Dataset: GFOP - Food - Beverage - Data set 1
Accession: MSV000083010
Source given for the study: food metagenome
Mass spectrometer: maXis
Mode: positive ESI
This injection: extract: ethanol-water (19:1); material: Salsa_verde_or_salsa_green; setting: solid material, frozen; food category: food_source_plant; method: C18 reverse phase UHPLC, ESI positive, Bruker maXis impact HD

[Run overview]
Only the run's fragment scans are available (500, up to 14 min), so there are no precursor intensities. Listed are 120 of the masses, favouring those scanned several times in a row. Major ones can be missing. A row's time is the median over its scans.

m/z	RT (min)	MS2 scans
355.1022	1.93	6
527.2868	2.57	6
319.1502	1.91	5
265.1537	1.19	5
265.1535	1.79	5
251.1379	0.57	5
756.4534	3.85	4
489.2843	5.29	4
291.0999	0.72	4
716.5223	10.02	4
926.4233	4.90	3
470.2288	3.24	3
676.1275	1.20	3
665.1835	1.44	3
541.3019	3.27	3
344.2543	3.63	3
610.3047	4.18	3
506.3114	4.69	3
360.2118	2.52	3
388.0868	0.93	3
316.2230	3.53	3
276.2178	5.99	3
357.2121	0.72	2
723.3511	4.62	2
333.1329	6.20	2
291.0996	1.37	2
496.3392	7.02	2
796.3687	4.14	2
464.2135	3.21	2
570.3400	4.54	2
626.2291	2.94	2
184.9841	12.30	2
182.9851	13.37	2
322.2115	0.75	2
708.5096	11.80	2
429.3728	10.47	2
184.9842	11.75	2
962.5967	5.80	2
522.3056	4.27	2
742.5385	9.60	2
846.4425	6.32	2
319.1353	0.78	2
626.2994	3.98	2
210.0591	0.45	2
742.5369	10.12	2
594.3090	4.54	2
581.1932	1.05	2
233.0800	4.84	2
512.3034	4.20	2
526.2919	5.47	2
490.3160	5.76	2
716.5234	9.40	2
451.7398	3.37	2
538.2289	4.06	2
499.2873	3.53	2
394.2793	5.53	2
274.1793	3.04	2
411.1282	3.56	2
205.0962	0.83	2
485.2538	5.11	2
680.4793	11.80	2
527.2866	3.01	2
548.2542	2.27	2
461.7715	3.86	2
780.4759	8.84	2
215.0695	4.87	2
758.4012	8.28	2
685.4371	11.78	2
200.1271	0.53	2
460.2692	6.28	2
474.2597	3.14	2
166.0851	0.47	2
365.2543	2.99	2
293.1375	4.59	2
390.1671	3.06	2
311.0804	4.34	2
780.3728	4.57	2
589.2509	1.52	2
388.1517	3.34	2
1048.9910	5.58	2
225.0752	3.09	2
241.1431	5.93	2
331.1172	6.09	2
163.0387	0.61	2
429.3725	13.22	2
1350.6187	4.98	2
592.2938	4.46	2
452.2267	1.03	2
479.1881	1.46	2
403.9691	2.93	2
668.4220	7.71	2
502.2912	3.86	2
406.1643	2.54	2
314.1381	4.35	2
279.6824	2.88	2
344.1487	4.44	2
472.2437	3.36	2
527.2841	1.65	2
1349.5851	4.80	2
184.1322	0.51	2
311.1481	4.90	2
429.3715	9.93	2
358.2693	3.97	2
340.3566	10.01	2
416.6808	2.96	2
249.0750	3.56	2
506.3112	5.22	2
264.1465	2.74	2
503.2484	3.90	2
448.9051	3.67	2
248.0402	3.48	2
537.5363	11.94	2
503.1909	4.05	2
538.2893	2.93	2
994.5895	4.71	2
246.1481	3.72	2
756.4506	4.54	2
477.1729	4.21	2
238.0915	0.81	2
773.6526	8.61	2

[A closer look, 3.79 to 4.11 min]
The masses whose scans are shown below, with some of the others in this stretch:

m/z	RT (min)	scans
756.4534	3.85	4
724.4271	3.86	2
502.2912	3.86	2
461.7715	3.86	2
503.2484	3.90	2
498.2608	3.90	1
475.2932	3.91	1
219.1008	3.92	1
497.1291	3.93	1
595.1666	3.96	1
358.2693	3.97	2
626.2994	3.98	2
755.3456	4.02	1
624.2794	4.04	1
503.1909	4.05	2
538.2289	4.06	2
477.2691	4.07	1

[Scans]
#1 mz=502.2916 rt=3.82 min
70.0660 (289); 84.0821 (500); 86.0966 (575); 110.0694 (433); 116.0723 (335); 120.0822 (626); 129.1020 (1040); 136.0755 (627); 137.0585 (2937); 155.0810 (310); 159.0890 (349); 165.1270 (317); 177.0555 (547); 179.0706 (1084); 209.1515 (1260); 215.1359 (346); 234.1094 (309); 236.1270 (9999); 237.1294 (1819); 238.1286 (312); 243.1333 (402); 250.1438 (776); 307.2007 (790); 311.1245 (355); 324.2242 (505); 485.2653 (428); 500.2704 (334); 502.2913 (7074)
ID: C27H40N3O6+; most likely C27H39N3O6 as [M+H]+. No structure assigned. Likely class: Phenols. This scan alone may not settle the call.
Candidates for C27H39N3O6 [M+H]+, with the chance of each: COc1cc(CCC(=O)NCCCCNCCCNC(=O)CCc2ccc(O)c(OC)c2)ccc1O (in silico), p=16%; COc1ccc(CCC(=O)NCCCCNCCCNC(=O)CCc2ccc(OC)c(O)c2)cc1O (in silico), p=3%; something else, p=81%
Peak assignments: 502.2913 precursor; 485.2653 C27H37N2O6+ (loss of NH3); 307.2007 C17H27N2O3+ (loss of C10H13NO3); 250.1438 C14H20NO3+; 243.1333 C11H19N2O4+; 236.1270 C13H18NO3+; 137.0585 C8H9O2+; 136.0755 C8H10NO+; 129.1020 C6H13N2O+; 86.0966 C5H12N+

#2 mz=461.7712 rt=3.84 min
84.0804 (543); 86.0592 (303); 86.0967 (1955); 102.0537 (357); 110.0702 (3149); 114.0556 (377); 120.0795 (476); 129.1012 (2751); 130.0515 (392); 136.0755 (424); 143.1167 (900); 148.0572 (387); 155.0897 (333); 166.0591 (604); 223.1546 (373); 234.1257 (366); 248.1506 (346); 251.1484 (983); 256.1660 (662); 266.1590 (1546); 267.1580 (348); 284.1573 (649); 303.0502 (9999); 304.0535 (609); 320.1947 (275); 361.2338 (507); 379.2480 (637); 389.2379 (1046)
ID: Fragments with one fitting formula: 110.0702 C5H8N3+, 86.0967 C5H12N+, 84.0804 C5H10N+. Commonly read as 110.0702 (histidine immonium), 86.0967 (leucine or isoleucine immonium), though other structures fit.

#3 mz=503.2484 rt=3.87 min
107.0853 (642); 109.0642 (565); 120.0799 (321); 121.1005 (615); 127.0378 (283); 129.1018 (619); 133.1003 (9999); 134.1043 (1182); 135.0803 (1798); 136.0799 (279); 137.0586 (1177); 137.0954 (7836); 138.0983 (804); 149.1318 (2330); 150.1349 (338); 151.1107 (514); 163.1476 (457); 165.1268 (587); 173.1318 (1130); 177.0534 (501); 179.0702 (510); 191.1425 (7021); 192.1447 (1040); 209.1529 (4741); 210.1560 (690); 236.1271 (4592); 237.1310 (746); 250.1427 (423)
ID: Ion formula C24H39O11+; adduct and structure open. Likely class: Fatty Acyls.
Peak assignments: 209.1529 C13H21O2+; 191.1425 C13H19O+; 179.0702 C10H11O3+; 177.0534 C10H9O3+; 173.1318 C13H17+; 165.1268 C11H17O+; 163.1476 C12H19+; 151.1107 C10H15O+; 149.1318 C11H17+; 137.0954 C9H13O+; 137.0586 C8H9O2+; 135.0803 C9H11O+; 133.1003 C10H13+; 121.1005 C9H13+; 109.0642 C7H9O+; 107.0853 C8H11+

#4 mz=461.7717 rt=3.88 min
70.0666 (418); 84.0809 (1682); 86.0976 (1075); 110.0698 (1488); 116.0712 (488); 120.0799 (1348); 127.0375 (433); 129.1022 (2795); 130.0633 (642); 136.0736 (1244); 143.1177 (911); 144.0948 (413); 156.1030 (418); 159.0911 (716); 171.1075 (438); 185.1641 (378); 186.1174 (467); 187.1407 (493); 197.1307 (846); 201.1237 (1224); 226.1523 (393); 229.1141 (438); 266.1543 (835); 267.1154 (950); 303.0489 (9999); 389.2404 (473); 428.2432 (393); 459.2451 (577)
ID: Fragments with one fitting formula: 143.1177 C7H15N2O+, 129.1022 C6H13N2O+, 120.0799 C8H10N+, 84.0809 C5H10N+. Commonly read as 84.0809 (lysine or pipecolate immonium), though other structures fit.

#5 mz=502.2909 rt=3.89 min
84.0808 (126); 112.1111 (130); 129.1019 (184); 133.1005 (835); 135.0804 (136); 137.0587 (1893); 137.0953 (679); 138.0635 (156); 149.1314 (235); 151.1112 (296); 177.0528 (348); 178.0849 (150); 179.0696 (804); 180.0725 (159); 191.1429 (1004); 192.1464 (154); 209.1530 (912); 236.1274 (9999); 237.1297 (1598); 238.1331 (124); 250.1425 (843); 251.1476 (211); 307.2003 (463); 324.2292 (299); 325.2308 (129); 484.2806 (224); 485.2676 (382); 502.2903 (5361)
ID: C27H40N3O6+; most likely C27H39N3O6 as [M+H]+. No structure assigned. Likely class: Phenols.
Candidates for C27H39N3O6 [M+H]+, with the chance of each: COc1cc(CCC(=O)NCCCCNCCCNC(=O)CCc2ccc(O)c(OC)c2)ccc1O (in silico), p=20%; COc1ccc(CCC(=O)NCCCCNCCCNC(=O)CCc2ccc(OC)c(O)c2)cc1O (in silico), p=4%; something else, p=76%
Peak assignments: 502.2903 precursor; 307.2003 C17H27N2O3+ (loss of C10H13NO3); 250.1425 C14H20NO3+; 236.1274 C13H18NO3+; 209.1530 C13H21O2+; 191.1429 C13H19O+; 179.0696 C10H11O3+; 137.0953 C9H13O+; 137.0587 C8H9O2+; 133.1005 C10H13+

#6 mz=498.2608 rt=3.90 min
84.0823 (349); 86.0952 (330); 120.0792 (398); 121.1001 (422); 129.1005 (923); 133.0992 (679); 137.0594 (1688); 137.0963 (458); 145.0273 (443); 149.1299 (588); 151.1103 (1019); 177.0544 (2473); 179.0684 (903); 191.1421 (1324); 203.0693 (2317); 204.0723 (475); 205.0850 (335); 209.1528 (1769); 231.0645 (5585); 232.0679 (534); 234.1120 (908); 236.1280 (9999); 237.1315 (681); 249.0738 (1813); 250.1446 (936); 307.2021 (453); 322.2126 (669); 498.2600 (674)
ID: C27H36N3O6+; most likely C27H35N3O6 as [M+H]+. No structure assigned. This scan alone may not settle the call.
Candidates for C27H35N3O6 [M+H]+, with the chance of each: Di-feruloyl-spermidine, COc1cc(C=CC(=O)NCCCCNCCCNC(=O)C=Cc2ccc(O)c(OC)c2)ccc1O, p=14%; COc1cc(C=CC(=O)NCCCN(CCCCN)C(=O)C=Cc2ccc(O)c(OC)c2)ccc1O, p=9%; COc1cc(C=CC(=O)NCCCCN(CCCN)C(=O)C=Cc2ccc(O)c(OC)c2)ccc1O, p=4%; something else, p=73%
Peak assignments: 498.2600 precursor; 249.0738 C13H13O5+; 236.1280 C13H18NO3+; 234.1120 C13H16NO3+; 231.0645 C13H11O4+; 209.1528 C13H21O2+; 203.0693 C12H11O3+; 191.1421 C13H19O+; 179.0684 C10H11O3+; 177.0544 C10H9O3+; 151.1103 C10H15O+; 145.0273 C9H5O2+; 137.0963 C9H13O+; 137.0594 C8H9O2+; 129.1005 C6H13N2O+; 121.1001 C9H13+

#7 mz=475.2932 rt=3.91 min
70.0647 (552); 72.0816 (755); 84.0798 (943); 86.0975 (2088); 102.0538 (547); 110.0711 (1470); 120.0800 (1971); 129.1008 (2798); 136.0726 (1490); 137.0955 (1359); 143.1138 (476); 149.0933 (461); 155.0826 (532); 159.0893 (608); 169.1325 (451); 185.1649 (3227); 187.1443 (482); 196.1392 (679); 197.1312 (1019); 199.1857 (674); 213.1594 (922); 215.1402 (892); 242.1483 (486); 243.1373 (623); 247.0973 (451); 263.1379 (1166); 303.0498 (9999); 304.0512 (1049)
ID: Fragments with one fitting formula: 120.0800 C8H10N+, 102.0538 C4H8NO2+, 84.0798 C5H10N+, 70.0647 C4H8N+. Commonly read as 120.0800 (phenylalanine immonium), though other structures fit.

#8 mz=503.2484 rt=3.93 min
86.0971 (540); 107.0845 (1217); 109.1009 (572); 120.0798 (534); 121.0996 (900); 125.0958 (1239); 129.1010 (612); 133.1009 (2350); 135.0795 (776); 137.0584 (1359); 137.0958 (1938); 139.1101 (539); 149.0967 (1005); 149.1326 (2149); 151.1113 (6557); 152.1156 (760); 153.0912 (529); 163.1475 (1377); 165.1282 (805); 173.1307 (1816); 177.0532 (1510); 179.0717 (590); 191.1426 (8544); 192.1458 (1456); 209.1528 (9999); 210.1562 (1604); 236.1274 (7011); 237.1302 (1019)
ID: C24H39O11+; most likely C24H38O11 as [M+H]+. No structure assigned. Likely class: Fatty Acyls.
Candidates for C24H38O11 [M+H]+, with the chance of each: CC1=C(C=CC(C)OC2OC(COC3OCC(O)C(O)C3O)C(O)C(O)C2O)C(C)(C)CC(=O)C1, p=20%; CC1=C(C=CC(C)OC2OC(CO)C(O)C(O)C2OC2OCC(O)(CO)C2O)C(C)(C)CC(=O)C1, p=6%; CC1=CC(=O)CC(C)(C)C1C=CC(C)OC1OC(COC2OC(CO)C(O)C2O)C(O)C(O)C1O, p=3%; something else, p=71%
Peak assignments: 209.1528 C13H21O2+; 191.1426 C13H19O+; 177.0532 C10H9O3+; 173.1307 C13H17+; 163.1475 C12H19+; 153.0912 C9H13O2+; 151.1113 C10H15O+; 149.1326 C11H17+; 139.1101 C9H15O+; 137.0958 C9H13O+; 137.0584 C8H9O2+; 135.0795 C9H11O+; 133.1009 C10H13+; 125.0958 C8H13O+; 121.0996 C9H13+; 109.1009 C8H13+; 107.0845 C8H11+

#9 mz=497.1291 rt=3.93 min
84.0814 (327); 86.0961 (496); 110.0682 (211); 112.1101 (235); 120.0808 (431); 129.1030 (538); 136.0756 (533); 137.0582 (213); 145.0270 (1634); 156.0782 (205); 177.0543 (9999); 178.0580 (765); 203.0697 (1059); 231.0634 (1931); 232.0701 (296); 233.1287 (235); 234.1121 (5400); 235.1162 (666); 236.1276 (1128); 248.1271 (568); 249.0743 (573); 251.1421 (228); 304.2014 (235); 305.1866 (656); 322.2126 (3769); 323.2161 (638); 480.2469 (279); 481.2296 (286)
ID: C22H25O13+; most likely C22H24O13 as [M+H]+. No structure assigned. This scan alone may not settle the call.
Peak assignments: 249.0743 C13H13O5+; 231.0634 C13H11O4+; 203.0697 C12H11O3+; 177.0543 C10H9O3+; 145.0270 C9H5O2+

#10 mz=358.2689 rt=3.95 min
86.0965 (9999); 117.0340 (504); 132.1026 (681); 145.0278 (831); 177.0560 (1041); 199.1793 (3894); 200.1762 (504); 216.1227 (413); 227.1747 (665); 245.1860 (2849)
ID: C18H36N3O4+; most likely C18H35N3O4 as [M+H]+. No structure assigned.
Candidates for C18H35N3O4 [M+H]+, with the chance of each: Leu-leu-leu, CC(C)CC(N)C(=O)NC(CC(C)C)C(=O)NC(CC(C)C)C(=O)O, p=15%; Ile-Ile-Ile, CCC(C)C(N)C(=O)NC(C(=O)NC(C(=O)O)C(C)CC)C(C)CC, p=4%; something else, p=81%
Peak assignments: 245.1860 C12H25N2O3+ (loss of C6H11NO); 227.1747 C12H23N2O2+ (loss of C6H13NO2); 216.1227 C10H18NO4+ (loss of C8H18N2); 199.1793 C11H23N2O+ (loss of C7H13NO3); 145.0278 C9H5O2+; 86.0965 C5H12N+

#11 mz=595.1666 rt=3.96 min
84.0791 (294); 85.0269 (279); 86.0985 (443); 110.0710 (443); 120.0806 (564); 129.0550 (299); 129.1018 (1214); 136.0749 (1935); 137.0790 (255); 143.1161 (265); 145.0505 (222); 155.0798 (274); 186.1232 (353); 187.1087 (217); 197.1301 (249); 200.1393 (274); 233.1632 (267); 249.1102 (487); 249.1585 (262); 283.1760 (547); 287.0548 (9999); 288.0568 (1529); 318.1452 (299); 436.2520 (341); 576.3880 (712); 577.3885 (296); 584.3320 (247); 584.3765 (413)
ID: Fragments with one fitting formula: 120.0806 C8H10N+. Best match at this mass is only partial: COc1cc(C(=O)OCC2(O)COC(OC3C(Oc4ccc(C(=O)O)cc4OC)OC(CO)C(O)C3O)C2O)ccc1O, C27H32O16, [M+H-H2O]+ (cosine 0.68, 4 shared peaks).

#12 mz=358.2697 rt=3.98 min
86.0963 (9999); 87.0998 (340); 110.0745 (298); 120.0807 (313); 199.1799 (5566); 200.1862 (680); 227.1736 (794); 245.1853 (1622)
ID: C18H36N3O4+; most likely C18H35N3O4 as [M+H]+. No structure assigned.
Candidates for C18H35N3O4 [M+H]+, with the chance of each: Leu-leu-leu, CC(C)CC(N)C(=O)NC(CC(C)C)C(=O)NC(CC(C)C)C(=O)O, p=15%; Ile-Ile-Ile, CCC(C)C(N)C(=O)NC(C(=O)NC(C(=O)O)C(C)CC)C(C)CC, p=4%; something else, p=81%
Peak assignments: 245.1853 C12H25N2O3+ (loss of C6H11NO); 227.1736 C12H23N2O2+ (loss of C6H13NO2); 199.1799 C11H23N2O+ (loss of C7H13NO3); 86.0963 C5H12N+

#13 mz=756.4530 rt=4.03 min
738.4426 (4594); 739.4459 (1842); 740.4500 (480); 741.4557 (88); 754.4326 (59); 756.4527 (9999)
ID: Neutral losses: H2O to 738.4426. Formula candidates: C49H59FN3O3+, score 0.67; C39H66NO13+, score 0.33. Top candidate: [M+H]+ of C49H58FN3O3.

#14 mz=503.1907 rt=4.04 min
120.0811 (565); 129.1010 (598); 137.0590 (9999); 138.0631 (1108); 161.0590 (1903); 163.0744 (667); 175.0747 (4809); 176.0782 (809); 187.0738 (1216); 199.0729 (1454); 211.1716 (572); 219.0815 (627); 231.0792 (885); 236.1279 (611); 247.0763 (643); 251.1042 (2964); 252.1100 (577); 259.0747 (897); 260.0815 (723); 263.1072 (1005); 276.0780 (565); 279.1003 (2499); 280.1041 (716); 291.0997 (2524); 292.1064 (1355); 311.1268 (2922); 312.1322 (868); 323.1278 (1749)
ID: Ion formula C26H31O10+; adduct and structure open. Likely class: 2-arylbenzofuran flavonoids.
Peak assignments: 323.1278 C20H19O4+ (loss of C6H12O6); 311.1268 C19H19O4+ (loss of C7H12O6); 292.1064 C19H16O3+•; 291.0997 C19H15O3+; 279.1003 C18H15O3+; 259.0747 C18H11O2+; 251.1042 C17H15O2+; 231.0792 C17H11O+; 187.0738 C12H11O2+; 175.0747 C11H11O2+; 163.0744 C10H11O2+; 161.0590 C10H9O2+; 137.0590 C8H9O2+

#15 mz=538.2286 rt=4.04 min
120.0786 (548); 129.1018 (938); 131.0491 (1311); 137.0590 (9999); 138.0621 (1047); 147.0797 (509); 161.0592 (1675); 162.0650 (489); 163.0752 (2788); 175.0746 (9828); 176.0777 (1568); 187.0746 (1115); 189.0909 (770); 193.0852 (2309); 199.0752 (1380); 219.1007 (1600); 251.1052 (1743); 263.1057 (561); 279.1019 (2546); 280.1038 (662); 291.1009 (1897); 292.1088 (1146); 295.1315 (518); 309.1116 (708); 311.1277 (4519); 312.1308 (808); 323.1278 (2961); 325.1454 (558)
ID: [M+NH4]+ of C26H32O11; a weak lead is COc1cc(C2Oc3c(OC)cc(C=CCO)cc3C2COC2OC(CO)C(O)C(O)C2O)ccc1O or something close to it. Likely class: 2-arylbenzofuran flavonoids.
Peak assignments: 311.1277 C19H19O4+; 295.1315 C19H19O3+; 292.1088 C22H14N+; 291.1009 C19H15O3+; 279.1019 C18H15O3+; 263.1057 C18H15O2+; 251.1052 C17H15O2+; 219.1007 C13H15O3+; 199.0752 C13H11O2+; 193.0852 C11H13O3+; 189.0909 C12H13O2+; 187.0746 C12H11O2+; 175.0746 C11H11O2+; 163.0752 C10H11O2+; 161.0592 C10H9O2+; 147.0797 C10H11O+; 137.0590 C8H9O2+; 131.0491 C9H7O+

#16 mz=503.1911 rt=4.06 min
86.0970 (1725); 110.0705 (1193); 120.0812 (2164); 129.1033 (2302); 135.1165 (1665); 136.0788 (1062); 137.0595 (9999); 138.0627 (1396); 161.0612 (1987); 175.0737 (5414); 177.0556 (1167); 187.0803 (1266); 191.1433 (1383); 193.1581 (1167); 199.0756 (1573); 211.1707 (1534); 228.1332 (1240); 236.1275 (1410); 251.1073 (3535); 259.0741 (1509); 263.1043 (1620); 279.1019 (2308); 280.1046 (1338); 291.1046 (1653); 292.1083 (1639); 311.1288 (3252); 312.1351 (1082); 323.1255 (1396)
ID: Elutes with scan 15, and the two masses fit one molecule, C26H32O11, as [M+NH4]+ there and [M+H-H2O]+ here. Going by this scan only: Neutral losses: C6H12O6 to 323.1255. Fragments with one fitting formula: 135.1165 C10H15+, 120.0812 C8H10N+, 86.0970 C5H12N+. Commonly read as 120.0812 (phenylalanine immonium), 86.0970 (leucine or isoleucine immonium), though other structures fit.

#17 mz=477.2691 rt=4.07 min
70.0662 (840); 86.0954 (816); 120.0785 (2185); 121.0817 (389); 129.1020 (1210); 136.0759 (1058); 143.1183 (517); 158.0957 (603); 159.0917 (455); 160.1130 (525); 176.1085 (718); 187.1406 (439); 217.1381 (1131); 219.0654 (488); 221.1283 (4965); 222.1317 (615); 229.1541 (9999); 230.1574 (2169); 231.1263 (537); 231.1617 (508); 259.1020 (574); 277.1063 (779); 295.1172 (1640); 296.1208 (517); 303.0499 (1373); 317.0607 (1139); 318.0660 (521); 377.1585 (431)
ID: Tentative composition C24H37N4O6+.
Peak assignments: 295.1172 C15H19O6+ (loss of C9H18N4); 277.1063 C15H17O5+; 259.1020 C9H15N4O5+; 229.1541 C11H21N2O3+; 221.1283 C12H17N2O2+; 159.0917 C10H11N2+; 158.0957 C11H12N+; 136.0759 C8H10NO+; 129.1020 C6H13N2O+; 86.0954 C5H12N+

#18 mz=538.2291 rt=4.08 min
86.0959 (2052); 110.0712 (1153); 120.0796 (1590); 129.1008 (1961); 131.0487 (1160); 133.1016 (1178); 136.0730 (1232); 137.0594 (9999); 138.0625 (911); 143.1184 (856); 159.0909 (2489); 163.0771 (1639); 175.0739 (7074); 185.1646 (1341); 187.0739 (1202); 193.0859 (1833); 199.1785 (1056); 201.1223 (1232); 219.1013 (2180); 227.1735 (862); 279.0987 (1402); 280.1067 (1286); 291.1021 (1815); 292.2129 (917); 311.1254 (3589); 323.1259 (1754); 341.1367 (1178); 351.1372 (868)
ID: Ion formula C26H36NO11+; adduct and structure open.
Peak assignments: 341.1367 C20H21O5+ (loss of C6H15NO6); 311.1254 C19H19O4+; 291.1021 C22H13N+•; 280.1067 C18H16O3+•; 279.0987 C18H15O3+; 219.1013 C13H15O3+; 193.0859 C11H13O3+; 187.0739 C12H11O2+; 175.0739 C11H11O2+; 137.0594 C8H9O2+; 131.0487 C9H7O+

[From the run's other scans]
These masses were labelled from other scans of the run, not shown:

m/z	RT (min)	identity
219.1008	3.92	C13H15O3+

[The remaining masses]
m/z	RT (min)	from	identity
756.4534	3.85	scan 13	unknown
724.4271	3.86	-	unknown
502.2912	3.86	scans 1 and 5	probably C27H39N3O6 [M+H]+
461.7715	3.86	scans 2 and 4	unknown
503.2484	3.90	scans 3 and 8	probably C24H38O11 [M+H]+
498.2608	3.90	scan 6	probably C27H35N3O6 [M+H]+
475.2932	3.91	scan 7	unknown
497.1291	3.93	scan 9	probably C22H24O13 [M+H]+
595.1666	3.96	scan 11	unknown
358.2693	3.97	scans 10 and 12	probably C18H35N3O4 [M+H]+
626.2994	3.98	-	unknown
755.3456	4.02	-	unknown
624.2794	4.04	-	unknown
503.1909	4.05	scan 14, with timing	probably [M+H-H2O]+ of the molecule that gives 538.2289 (C26H32O11)
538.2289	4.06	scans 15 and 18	tentatively COc1cc(C2Oc3c(OC)cc(C=CCO)cc3C2COC2OC(CO)C(O)C(O)C2O)ccc1O or an isomer, C26H32O11 [M+NH4]+
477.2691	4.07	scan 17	tentatively C24H37N4O6+

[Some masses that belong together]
- At 4.06 min, 2 masses probably come from one molecule, tentatively COc1cc(C2Oc3c(OC)cc(C=CCO)cc3C2COC2OC(CO)C(O)C(O)C2O)ccc1O or an isomer (C26H32O11): 538.2289 [M+NH4]+ and 503.1909 [M+H-H2O]+.